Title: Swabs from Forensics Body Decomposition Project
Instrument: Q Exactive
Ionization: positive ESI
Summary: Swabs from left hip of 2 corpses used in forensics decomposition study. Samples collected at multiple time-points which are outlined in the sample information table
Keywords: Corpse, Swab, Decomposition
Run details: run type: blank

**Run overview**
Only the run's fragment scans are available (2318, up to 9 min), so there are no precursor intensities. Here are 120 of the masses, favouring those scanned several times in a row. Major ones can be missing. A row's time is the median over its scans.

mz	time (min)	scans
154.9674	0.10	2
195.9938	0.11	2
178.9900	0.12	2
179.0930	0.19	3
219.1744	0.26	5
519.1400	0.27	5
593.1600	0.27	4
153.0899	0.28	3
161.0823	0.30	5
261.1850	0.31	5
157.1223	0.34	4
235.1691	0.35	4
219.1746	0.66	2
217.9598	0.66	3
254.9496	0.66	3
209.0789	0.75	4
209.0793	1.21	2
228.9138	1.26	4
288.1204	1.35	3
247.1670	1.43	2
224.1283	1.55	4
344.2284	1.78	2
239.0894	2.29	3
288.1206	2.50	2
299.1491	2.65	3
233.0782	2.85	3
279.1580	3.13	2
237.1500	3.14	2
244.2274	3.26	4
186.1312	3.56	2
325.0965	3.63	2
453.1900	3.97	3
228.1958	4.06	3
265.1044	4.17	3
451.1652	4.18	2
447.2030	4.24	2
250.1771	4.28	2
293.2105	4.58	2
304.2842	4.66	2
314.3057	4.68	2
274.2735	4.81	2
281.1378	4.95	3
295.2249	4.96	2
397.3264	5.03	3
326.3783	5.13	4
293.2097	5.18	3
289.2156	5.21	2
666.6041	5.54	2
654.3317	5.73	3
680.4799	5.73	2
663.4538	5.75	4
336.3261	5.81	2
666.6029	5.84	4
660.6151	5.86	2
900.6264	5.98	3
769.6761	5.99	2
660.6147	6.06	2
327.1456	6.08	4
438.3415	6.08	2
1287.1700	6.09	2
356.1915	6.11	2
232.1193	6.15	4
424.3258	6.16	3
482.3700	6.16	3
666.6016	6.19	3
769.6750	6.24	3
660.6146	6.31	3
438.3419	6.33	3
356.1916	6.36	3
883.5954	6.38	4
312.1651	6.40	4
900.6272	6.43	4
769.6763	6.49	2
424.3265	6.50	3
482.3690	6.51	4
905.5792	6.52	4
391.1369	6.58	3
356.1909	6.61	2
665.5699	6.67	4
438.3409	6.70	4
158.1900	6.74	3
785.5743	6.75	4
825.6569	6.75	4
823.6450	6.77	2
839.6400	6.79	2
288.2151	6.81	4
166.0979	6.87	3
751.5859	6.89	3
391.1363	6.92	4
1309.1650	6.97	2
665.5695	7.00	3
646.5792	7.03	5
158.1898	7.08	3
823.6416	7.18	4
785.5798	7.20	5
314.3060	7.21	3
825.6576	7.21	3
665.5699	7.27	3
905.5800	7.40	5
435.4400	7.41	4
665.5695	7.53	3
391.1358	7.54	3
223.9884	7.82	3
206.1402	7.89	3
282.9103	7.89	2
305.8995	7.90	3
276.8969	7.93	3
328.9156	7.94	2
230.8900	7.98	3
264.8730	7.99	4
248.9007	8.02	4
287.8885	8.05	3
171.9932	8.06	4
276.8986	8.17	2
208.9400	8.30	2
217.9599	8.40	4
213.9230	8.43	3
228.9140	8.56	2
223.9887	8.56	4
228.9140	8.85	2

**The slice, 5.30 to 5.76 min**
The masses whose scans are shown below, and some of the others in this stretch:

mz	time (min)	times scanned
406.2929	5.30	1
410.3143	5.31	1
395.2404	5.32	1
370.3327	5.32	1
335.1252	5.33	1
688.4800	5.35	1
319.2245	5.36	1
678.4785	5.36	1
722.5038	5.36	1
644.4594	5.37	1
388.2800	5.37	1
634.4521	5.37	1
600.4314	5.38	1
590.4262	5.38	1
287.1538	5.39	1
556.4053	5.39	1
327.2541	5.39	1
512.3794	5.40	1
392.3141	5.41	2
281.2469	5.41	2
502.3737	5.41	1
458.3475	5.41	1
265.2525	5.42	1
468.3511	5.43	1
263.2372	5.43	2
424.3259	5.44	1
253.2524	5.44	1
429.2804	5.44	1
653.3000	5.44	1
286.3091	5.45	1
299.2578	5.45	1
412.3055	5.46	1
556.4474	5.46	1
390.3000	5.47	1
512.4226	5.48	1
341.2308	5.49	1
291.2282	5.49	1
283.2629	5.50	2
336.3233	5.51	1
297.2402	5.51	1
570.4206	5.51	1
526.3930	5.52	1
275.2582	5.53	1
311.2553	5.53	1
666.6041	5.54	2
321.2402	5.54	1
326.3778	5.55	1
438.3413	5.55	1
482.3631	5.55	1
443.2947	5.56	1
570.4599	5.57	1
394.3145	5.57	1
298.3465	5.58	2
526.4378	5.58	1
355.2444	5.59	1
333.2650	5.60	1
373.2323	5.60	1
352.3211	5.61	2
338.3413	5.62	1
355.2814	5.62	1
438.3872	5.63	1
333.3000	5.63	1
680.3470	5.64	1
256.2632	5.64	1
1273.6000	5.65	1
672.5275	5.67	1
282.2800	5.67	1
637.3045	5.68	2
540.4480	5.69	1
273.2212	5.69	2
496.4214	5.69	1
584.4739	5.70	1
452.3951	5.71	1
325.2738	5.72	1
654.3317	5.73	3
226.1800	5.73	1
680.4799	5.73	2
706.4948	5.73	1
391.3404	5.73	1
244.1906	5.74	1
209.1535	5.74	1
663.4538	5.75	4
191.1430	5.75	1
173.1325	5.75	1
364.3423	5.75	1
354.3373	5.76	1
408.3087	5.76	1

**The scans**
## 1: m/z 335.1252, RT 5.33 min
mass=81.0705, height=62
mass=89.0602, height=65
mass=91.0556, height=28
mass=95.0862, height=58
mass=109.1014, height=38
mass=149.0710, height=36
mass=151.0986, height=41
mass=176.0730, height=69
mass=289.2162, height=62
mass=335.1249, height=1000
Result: Fragments: 95.0862 C7H11+, 81.0705 C6H9+. Tentative composition C19H20NaO4+.

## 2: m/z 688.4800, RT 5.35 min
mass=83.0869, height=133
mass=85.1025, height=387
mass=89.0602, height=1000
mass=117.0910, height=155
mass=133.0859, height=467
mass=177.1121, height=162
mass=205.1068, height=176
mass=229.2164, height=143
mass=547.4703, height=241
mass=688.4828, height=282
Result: Fragment formulas: 205.1068 C9H17O5+, 177.1121 C8H17O4+, 133.0859 C6H13O3+, 89.0602 C4H9O2+. Ion C33H70NO13+, likely [M+NH4]+ of C33H66O13; structure open. Confidence 0.75.
Chance of each structure for C33H66O13 [M+NH4]+:
  0.34 CCCCCCCCCCOCCOCCOCCOCCOCCOCCOCCOCCOCCOCCOCCC(=O)O
  0.13 CCCCCCCCCCOCCOCCOCCOCCOCCOCCOCCOCCOCCOCCOCC(=O)OC
  0.53 none of these

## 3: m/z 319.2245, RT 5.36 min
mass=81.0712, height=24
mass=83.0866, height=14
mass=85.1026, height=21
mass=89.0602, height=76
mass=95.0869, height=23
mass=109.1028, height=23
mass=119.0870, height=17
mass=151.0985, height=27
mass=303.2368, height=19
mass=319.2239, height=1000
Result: Tentative composition C18H32NaO3+.

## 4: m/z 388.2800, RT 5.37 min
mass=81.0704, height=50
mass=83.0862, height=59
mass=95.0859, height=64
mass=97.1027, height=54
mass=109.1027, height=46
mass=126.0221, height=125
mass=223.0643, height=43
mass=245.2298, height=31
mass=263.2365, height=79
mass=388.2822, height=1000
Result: Tentative composition C22H39NNaO3+. This ion alone may not settle the call.

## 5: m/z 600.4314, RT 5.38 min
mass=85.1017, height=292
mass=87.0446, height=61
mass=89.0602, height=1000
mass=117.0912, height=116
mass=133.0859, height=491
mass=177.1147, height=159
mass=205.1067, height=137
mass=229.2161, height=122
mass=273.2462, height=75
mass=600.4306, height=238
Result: Small ions: 89.0602 C4H9O2+, 87.0446 C4H7O2+, 85.1017 C6H13+. Possible markers: 89.0602 (polyethylene glycol unit).

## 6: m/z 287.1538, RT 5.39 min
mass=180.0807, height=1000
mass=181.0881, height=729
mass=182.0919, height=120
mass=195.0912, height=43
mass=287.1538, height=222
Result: Ion C20H19N2+, likely [M+H]+ of C20H18N2; structure open. Confidence 0.72.

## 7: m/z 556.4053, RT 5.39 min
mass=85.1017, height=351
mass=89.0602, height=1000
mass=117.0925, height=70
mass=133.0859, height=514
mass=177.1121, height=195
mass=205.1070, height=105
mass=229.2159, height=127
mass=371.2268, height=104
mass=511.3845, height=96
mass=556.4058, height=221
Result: Small ions: 89.0602 C4H9O2+, 85.1017 C6H13+. Possible markers: 89.0602 (polyethylene glycol unit). Ranked ion formulas (unconfirmed): C27H58NO10+ 0.38.

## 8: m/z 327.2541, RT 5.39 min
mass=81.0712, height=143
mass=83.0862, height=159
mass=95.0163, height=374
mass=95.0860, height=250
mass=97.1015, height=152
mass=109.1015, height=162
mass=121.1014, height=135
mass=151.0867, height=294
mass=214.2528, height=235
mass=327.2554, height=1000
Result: Assigned product ions: 109.1015 C8H13+, 95.0860 C7H11+. Tentative composition C19H35O4+.

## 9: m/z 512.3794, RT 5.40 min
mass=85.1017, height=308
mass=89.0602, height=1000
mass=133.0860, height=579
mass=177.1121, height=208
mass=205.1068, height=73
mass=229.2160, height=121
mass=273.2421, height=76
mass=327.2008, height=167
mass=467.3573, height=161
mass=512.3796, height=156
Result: Neutral losses: CH3NO to 467.3573. Ion C25H54NO9+, likely [M+NH4]+ of C25H50O9; structure open. Confidence 0.84. Likely class: Carboxylic acids and derivatives.

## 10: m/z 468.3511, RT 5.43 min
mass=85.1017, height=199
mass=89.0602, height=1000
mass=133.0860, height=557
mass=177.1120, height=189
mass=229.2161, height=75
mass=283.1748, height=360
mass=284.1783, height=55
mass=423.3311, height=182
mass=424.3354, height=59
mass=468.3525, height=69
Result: Neutral losses: CH3NO to 423.3311. Tentative composition C23H50NO8+. This spectrum alone may not be enough to confirm it. Confidence 0.55.

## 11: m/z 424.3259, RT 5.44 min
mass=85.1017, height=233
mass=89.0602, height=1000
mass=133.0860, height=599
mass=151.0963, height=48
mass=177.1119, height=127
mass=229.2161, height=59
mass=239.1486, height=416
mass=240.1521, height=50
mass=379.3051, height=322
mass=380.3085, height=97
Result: Neutral losses: CH3NO to 379.3051. Fragments: 379.3051 C20H43O6+, 239.1486 C10H23O6+, 133.0860 C6H13O3+, 89.0602 C4H9O2+. Tentative composition C21H46NO7+. Confidence 0.58.
Chance of each structure for C21H42O7 [M+NH4]+:
  0.13 CCCCCCCCCCOCCOCCOCCOCCOCCOC=O (in silico)
  0.87 none of these

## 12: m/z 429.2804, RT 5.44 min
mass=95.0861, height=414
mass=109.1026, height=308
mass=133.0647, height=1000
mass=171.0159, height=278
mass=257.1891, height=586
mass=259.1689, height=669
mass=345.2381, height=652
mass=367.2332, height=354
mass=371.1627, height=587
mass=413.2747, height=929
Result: Small ions: 95.0861 C7H11+.

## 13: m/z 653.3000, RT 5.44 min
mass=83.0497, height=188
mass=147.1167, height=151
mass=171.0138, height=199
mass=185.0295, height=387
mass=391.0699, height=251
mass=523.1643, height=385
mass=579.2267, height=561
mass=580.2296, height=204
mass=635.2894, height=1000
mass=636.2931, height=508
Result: Neutral losses: H2O to 635.2894. Small ions: 147.1167 C11H15+, 83.0497 C5H7O+.

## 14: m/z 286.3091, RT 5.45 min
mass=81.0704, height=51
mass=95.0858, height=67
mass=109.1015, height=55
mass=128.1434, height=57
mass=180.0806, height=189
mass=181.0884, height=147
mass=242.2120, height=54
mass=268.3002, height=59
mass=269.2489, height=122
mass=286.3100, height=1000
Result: Neutral losses: H2O to 268.3002. Small ions: 128.1434 C8H18N+, 81.0704 C6H9+.

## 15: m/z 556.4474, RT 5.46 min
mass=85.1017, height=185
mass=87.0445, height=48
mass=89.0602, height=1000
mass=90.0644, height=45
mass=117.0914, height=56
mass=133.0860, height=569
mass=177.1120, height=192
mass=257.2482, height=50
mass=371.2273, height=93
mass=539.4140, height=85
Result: Small ions: 89.0602 C4H9O2+, 85.1017 C6H13+. Possible markers: 89.0602 (polyethylene glycol unit).

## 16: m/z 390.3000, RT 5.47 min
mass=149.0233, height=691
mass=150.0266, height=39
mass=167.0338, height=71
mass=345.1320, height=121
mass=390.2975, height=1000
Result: Composition C22H41NNaO3+; not identified further. This ion alone may not settle the call.

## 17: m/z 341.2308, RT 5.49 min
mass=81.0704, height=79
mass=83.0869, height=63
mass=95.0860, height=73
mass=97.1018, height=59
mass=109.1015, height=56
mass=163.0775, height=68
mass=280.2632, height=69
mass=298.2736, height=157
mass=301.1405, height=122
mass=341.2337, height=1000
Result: Small ions: 109.1015 C8H13+, 97.1018 C7H13+, 95.0860 C7H11+, 81.0704 C6H9+.

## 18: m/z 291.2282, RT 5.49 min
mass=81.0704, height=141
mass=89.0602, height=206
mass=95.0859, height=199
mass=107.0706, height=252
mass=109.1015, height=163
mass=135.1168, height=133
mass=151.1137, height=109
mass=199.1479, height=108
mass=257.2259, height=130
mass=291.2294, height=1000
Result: Tentative composition C17H32NaO2+. A better scan would help confirm this.

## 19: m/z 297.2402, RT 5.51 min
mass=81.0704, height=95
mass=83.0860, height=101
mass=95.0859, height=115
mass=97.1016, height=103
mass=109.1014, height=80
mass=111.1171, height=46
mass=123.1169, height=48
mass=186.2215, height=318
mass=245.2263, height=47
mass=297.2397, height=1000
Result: Small ions: 97.1016 C7H13+, 95.0859 C7H11+, 83.0860 C6H11+, 81.0704 C6H9+.

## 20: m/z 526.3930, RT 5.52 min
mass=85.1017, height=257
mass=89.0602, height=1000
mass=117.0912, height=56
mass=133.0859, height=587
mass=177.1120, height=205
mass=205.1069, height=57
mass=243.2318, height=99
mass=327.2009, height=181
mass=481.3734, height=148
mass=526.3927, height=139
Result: Neutral losses: CH3NO to 481.3734. Ion C26H56NO9+, likely [M+NH4]+ of C26H52O9; structure open. Confidence 0.81. Likely class: Carboxylic acids and derivatives.
Chance of each structure for C26H52O9 [M+NH4]+:
  0.14 CCCCCCCCCCCOCCOCCOCCOCCOCCOCCOCCOC=O (in silico)
  0.86 none of these

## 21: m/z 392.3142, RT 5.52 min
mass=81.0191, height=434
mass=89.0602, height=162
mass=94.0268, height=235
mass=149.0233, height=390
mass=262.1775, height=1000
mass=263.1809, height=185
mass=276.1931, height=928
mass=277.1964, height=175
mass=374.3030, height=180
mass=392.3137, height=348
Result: Neutral losses: H2O to 374.3030. Ion C22H43NNaO3+, likely [M+Na]+ of C22H43NO3; structure open. Confidence 0.77.

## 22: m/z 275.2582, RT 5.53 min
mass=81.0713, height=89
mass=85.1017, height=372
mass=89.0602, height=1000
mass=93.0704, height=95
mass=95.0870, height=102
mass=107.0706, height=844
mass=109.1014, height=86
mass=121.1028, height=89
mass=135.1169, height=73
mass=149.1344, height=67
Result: Likely 2-(2-dodecoxyethoxy)ethanol, CCCCCCCCCCCCOCCOCCO or a close isomer (C16H34O3, [M+H]+). Confidence 0.72. Likely class: Organooxygen compounds.

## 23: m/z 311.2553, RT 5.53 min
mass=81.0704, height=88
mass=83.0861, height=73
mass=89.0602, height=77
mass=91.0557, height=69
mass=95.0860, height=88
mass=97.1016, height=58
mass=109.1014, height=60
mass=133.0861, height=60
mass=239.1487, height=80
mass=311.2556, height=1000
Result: Small ions: 109.1014 C8H13+, 95.0860 C7H11+, 89.0602 C4H9O2+, 83.0861 C6H11+, 81.0704 C6H9+. Possible markers: 89.0602 (polyethylene glycol unit).

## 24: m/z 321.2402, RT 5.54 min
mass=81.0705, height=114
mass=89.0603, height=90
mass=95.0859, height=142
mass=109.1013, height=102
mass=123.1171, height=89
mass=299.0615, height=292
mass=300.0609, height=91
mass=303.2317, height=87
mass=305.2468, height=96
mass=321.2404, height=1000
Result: Neutral losses: H2O to 303.2317. Tentative composition C18H34NaO3+. A better scan would help confirm this.

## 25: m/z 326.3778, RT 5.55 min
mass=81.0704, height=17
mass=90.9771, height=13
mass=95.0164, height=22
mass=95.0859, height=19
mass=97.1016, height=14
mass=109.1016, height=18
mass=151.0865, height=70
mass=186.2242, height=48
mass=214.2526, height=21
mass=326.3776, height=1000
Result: Tentative composition C22H48N+. This spectrum alone may not be enough to confirm it.

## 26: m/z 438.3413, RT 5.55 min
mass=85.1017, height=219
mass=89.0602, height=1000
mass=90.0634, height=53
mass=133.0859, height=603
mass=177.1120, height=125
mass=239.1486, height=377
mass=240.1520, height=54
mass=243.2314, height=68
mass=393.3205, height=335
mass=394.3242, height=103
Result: Neutral losses: CH3NO to 393.3205. Tentative composition C22H48NO7+. Confidence 0.53.

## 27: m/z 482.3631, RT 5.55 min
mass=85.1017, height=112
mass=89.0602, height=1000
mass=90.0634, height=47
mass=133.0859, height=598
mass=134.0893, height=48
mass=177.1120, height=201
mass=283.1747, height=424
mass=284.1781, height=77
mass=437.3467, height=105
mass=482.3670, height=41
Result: Small ions: 89.0602 C4H9O2+, 85.1017 C6H13+. Possible markers: 89.0602 (polyethylene glycol unit).

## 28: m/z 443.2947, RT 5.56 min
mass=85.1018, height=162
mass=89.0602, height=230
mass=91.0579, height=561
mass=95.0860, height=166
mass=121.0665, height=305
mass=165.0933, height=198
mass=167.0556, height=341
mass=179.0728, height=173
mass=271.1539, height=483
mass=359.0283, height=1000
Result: Reads as siloxane background ion. Confidence 0.95.

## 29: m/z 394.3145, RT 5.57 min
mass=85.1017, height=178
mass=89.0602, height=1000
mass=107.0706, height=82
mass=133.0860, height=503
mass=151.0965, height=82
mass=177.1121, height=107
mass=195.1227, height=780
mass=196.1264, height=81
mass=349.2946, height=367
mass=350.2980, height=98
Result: Fragments: 195.1227 C8H19O5+, 89.0602 C4H9O2+. Ion C20H44NO6+, likely [M+NH4]+ of C20H40O6; structure open. Confidence 0.92. Likely class: Carboxylic acids and derivatives.
Chance of each structure for C20H40O6 [M+NH4]+:
  0.11 CCCCCCCCCCCOCCOCCOCCOCCOC=O (in silico)
  0.03 CCCCCCCCC=COCCOCCOCCOCCOCCO (in silico)
  0.86 none of these

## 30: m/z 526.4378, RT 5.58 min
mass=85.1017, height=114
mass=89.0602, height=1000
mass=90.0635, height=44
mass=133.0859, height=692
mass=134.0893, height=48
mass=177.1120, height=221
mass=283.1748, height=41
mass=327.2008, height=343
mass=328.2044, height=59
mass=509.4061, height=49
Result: Small ions: 89.0602 C4H9O2+, 85.1017 C6H13+. Possible markers: 89.0602 (polyethylene glycol unit).

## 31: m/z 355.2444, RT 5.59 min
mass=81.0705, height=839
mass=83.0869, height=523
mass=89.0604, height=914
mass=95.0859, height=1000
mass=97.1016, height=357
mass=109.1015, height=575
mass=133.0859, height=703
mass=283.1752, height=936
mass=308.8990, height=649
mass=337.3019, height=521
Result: Small ions: 109.1015 C8H13+, 97.1016 C7H13+, 95.0859 C7H11+, 89.0604 C4H9O2+, 81.0705 C6H9+. Possible markers: 89.0604 (polyethylene glycol unit).

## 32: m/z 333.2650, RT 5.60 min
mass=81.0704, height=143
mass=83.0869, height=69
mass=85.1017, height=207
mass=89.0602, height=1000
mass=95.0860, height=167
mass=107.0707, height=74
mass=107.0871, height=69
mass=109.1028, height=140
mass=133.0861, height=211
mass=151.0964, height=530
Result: Fragment formulas: 151.0964 C6H15O4+, 95.0860 C7H11+, 85.1017 C6H13+. Ion C18H37O5+, likely [M+H]+ of C18H36O5; structure open. Confidence 0.93.

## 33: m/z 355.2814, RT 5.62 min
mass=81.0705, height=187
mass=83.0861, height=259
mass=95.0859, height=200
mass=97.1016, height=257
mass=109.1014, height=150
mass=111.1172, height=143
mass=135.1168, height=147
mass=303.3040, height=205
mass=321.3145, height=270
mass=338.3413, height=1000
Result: Small ions: 109.1014 C8H13+, 97.1016 C7H13+, 95.0859 C7H11+, 83.0861 C6H11+, 81.0705 C6H9+.

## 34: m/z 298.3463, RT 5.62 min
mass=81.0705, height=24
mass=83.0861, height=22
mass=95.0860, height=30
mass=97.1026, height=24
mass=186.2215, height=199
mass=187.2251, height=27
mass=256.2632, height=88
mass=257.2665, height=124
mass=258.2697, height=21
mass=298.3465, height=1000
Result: Tentative composition C20H44N+.

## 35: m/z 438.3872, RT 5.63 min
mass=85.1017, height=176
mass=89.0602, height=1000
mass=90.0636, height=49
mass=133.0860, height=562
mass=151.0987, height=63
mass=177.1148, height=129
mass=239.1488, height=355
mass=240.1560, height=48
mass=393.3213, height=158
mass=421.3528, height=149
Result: Small ions: 89.0602 C4H9O2+, 85.1017 C6H13+. Possible markers: 89.0602 (polyethylene glycol unit).

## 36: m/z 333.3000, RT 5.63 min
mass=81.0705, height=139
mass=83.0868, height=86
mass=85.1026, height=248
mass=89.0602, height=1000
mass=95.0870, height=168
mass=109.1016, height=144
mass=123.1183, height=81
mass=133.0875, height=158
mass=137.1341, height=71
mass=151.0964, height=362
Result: [M+H]+ of C19H40O4; a weak lead is 2-[2-(2-tridecoxyethoxy)ethoxy]ethanol, CCCCCCCCCCCCCOCCOCCOCCO or something close to it. Confidence 0.59. Likely class: Organooxygen compounds.

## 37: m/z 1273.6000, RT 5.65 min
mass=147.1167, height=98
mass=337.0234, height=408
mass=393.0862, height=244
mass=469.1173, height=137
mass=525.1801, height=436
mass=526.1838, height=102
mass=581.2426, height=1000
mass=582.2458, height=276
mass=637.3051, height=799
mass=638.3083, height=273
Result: The ion at 637.3051 would be the monomer if this is a proton-bound dimer. Small ions: 147.1167 C11H15+.

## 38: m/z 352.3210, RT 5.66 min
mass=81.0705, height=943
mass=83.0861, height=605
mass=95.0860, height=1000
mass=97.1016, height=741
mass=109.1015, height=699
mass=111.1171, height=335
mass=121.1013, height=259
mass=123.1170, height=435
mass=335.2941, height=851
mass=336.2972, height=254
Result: Neutral losses: NH3 to 335.2941. Assigned ions: 335.2941 C22H39O2+, 97.1016 C7H13+, 95.0860 C7H11+, 81.0705 C6H9+. Tentatively the lipid FA 22:3 (C22H38O2, [M+NH4]+). Confidence 0.63.

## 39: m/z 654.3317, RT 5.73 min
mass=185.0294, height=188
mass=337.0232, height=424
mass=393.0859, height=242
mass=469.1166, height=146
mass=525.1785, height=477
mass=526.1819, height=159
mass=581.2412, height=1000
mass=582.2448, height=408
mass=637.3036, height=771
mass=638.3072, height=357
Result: [M+NH4]+ of C33H50O8P2; best candidate, uncertain: CC(C)(C)c1ccc(OP2(=O)OCC3(CO2)COP(=O)(Oc2ccc(C(C)(C)C)cc2C(C)(C)C)OC3)c(C(C)(C)C)c1. Confidence 0.62.
Chance of each structure for C33H50O8P2 [M+NH4]+:
  0.62 CC(C)(C)c1ccc(OP2(=O)OCC3(CO2)COP(=O)(Oc2ccc(C(C)(C)C)cc2C(C)(C)C)OC3)c(C(C)(C)C)c1
  0.38 none of these

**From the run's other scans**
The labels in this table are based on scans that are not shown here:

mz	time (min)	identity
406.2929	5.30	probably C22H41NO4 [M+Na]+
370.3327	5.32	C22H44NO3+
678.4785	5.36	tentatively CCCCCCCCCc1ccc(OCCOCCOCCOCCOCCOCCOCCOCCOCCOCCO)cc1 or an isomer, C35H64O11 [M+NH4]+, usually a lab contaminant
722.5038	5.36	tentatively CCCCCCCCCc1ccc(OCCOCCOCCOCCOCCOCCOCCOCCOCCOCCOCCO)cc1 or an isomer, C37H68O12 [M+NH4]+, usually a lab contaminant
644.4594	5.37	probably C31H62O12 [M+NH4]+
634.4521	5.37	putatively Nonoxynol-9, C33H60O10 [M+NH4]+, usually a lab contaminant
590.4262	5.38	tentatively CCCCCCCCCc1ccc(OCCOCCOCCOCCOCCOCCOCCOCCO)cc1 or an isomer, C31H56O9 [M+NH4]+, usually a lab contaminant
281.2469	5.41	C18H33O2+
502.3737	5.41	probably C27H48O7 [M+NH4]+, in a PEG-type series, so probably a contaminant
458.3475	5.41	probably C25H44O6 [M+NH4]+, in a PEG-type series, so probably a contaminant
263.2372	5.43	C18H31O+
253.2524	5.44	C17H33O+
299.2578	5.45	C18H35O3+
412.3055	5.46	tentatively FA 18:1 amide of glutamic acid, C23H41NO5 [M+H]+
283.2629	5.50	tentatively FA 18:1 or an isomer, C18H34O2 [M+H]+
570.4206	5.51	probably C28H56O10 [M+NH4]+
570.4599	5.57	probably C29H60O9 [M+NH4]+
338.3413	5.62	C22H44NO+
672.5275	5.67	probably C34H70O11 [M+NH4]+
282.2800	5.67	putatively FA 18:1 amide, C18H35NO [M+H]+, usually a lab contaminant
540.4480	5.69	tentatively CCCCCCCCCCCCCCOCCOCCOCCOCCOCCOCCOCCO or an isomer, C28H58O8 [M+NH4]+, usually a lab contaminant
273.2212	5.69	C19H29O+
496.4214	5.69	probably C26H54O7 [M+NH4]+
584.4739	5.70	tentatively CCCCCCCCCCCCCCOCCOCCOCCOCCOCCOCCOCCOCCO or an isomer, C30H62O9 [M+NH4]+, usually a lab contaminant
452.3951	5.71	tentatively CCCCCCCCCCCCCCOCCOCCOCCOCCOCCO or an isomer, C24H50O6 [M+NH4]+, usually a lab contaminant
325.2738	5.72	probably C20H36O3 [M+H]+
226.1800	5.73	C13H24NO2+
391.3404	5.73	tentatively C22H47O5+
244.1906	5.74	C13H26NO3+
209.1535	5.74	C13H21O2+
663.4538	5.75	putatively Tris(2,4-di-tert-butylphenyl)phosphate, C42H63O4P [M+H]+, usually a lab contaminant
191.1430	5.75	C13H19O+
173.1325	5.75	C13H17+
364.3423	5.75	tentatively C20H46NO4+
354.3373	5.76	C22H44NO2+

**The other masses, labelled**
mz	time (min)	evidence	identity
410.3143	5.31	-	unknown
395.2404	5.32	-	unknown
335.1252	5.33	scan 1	tentatively C19H20NaO4+
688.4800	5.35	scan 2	probably C33H66O13 [M+NH4]+
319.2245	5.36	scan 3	tentatively C18H32NaO3+
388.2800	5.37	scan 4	tentatively C22H39NNaO3+
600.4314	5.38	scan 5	unknown
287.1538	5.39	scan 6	probably C20H18N2 [M+H]+
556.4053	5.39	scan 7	unknown
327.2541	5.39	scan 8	tentatively C19H35O4+
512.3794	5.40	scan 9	probably C25H50O9 [M+NH4]+
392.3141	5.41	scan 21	probably C22H43NO3 [M+Na]+
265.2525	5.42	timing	probably [M+H-H2O]+ of the molecule that gives 283.2629 (tentatively FA 18:1 or an isomer)
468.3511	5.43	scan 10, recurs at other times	tentatively C23H50NO8+ (perhaps background, or a peak's tail)
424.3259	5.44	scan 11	tentatively C21H46NO7+
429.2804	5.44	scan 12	unknown
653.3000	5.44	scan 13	unknown
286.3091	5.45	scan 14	unknown
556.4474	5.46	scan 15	unknown
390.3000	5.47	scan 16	probably C22H41NNaO3+
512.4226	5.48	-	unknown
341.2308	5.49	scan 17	unknown
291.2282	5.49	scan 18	tentatively C17H32NaO2+
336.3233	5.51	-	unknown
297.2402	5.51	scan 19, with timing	probably [M+Na]+ of the molecule that gives 275.2582 (likely 2-(2-dodecoxyethoxy)ethanol or an isomer), usually a lab contaminant
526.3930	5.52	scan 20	probably C26H52O9 [M+NH4]+
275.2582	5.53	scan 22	likely 2-(2-dodecoxyethoxy)ethanol or an isomer, C16H34O3 [M+H]+, usually a lab contaminant
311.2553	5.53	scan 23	unknown
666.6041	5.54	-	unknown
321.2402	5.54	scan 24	tentatively C18H34NaO3+
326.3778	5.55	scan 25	tentatively C22H48N+
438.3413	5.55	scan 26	tentatively C22H48NO7+
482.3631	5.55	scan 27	unknown
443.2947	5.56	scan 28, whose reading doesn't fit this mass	unknown
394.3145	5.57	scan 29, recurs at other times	probably C20H40O6 [M+NH4]+ (perhaps background, or a peak's tail)
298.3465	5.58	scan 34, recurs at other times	tentatively C20H44N+ (perhaps background, or a peak's tail)
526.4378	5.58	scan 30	unknown
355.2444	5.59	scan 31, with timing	probably [M+Na]+ of the molecule that gives 333.2650 (C18H36O5)
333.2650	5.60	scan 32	probably C18H36O5 [M+H]+
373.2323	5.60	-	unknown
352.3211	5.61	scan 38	tentatively FA 22:3, C22H38O2 [M+NH4]+
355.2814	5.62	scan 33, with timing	probably [M+Na]+ of the molecule that gives 333.3000 (tentatively 2-[2-(2-tridecoxyethoxy)ethoxy]ethanol or an isomer), usually a lab contaminant
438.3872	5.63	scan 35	unknown
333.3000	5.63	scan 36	tentatively 2-[2-(2-tridecoxyethoxy)ethoxy]ethanol or an isomer, C19H40O4 [M+H]+, usually a lab contaminant
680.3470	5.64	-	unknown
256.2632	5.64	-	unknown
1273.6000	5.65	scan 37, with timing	probably [2M+H]+ of the molecule that gives 654.3317 (C33H50O8P2), usually a lab contaminant
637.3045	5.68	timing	probably [M+H]+ of the molecule that gives 654.3317 (C33H50O8P2), usually a lab contaminant
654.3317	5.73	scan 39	tentatively CC(C)(C)c1ccc(OP2(=O)OCC3(CO2)COP(=O)(Oc2ccc(C(C)(C)C)cc2C(C)(C)C)OC3)c(C(C)(C)C)c1, C33H50O8P2 [M+NH4]+, usually a lab contaminant
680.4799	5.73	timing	probably [M+NH4]+ of the molecule that gives 663.4538 (putatively Tris(2,4-di-tert-butylphenyl)phosphate), usually a lab contaminant
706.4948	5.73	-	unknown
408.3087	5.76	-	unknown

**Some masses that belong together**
- At 5.50 min, 2 masses probably come from one molecule, tentatively FA 18:1 or an isomer (C18H34O2): 283.2629 [M+H]+ and 265.2525 [M+H-H2O]+.
- At 5.53 min, 2 masses probably come from one molecule, likely 2-(2-dodecoxyethoxy)ethanol or an isomer (C16H34O3), usually a lab contaminant: 275.2582 [M+H]+ and 297.2402 [M+Na]+.
- At 5.60 min, 2 masses probably come from one molecule, C18H36O5: 333.2650 [M+H]+ and 355.2444 [M+Na]+.
- At 5.63 min, 2 masses probably come from one molecule, tentatively 2-[2-(2-tridecoxyethoxy)ethoxy]ethanol or an isomer (C19H40O4), usually a lab contaminant: 333.3000 [M+H]+ and 355.2814 [M+Na]+.
- At 5.73 min, 3 masses probably come from one molecule, tentatively CC(C)(C)c1ccc(OP2(=O)OCC3(CO2)COP(=O)(Oc2ccc(C(C)(C)C)cc2C(C)(C)C)OC3)c(C(C)(C)C)c1 (C33H50O8P2), usually a lab contaminant: 654.3317 [M+NH4]+, 637.3045 [M+H]+ and 1273.6000 [2M+H]+.
- At 5.75 min, 2 masses probably come from one molecule, putatively Tris(2,4-di-tert-butylphenyl)phosphate (C42H63O4P), usually a lab contaminant: 663.4538 [M+H]+ and 680.4799 [M+NH4]+.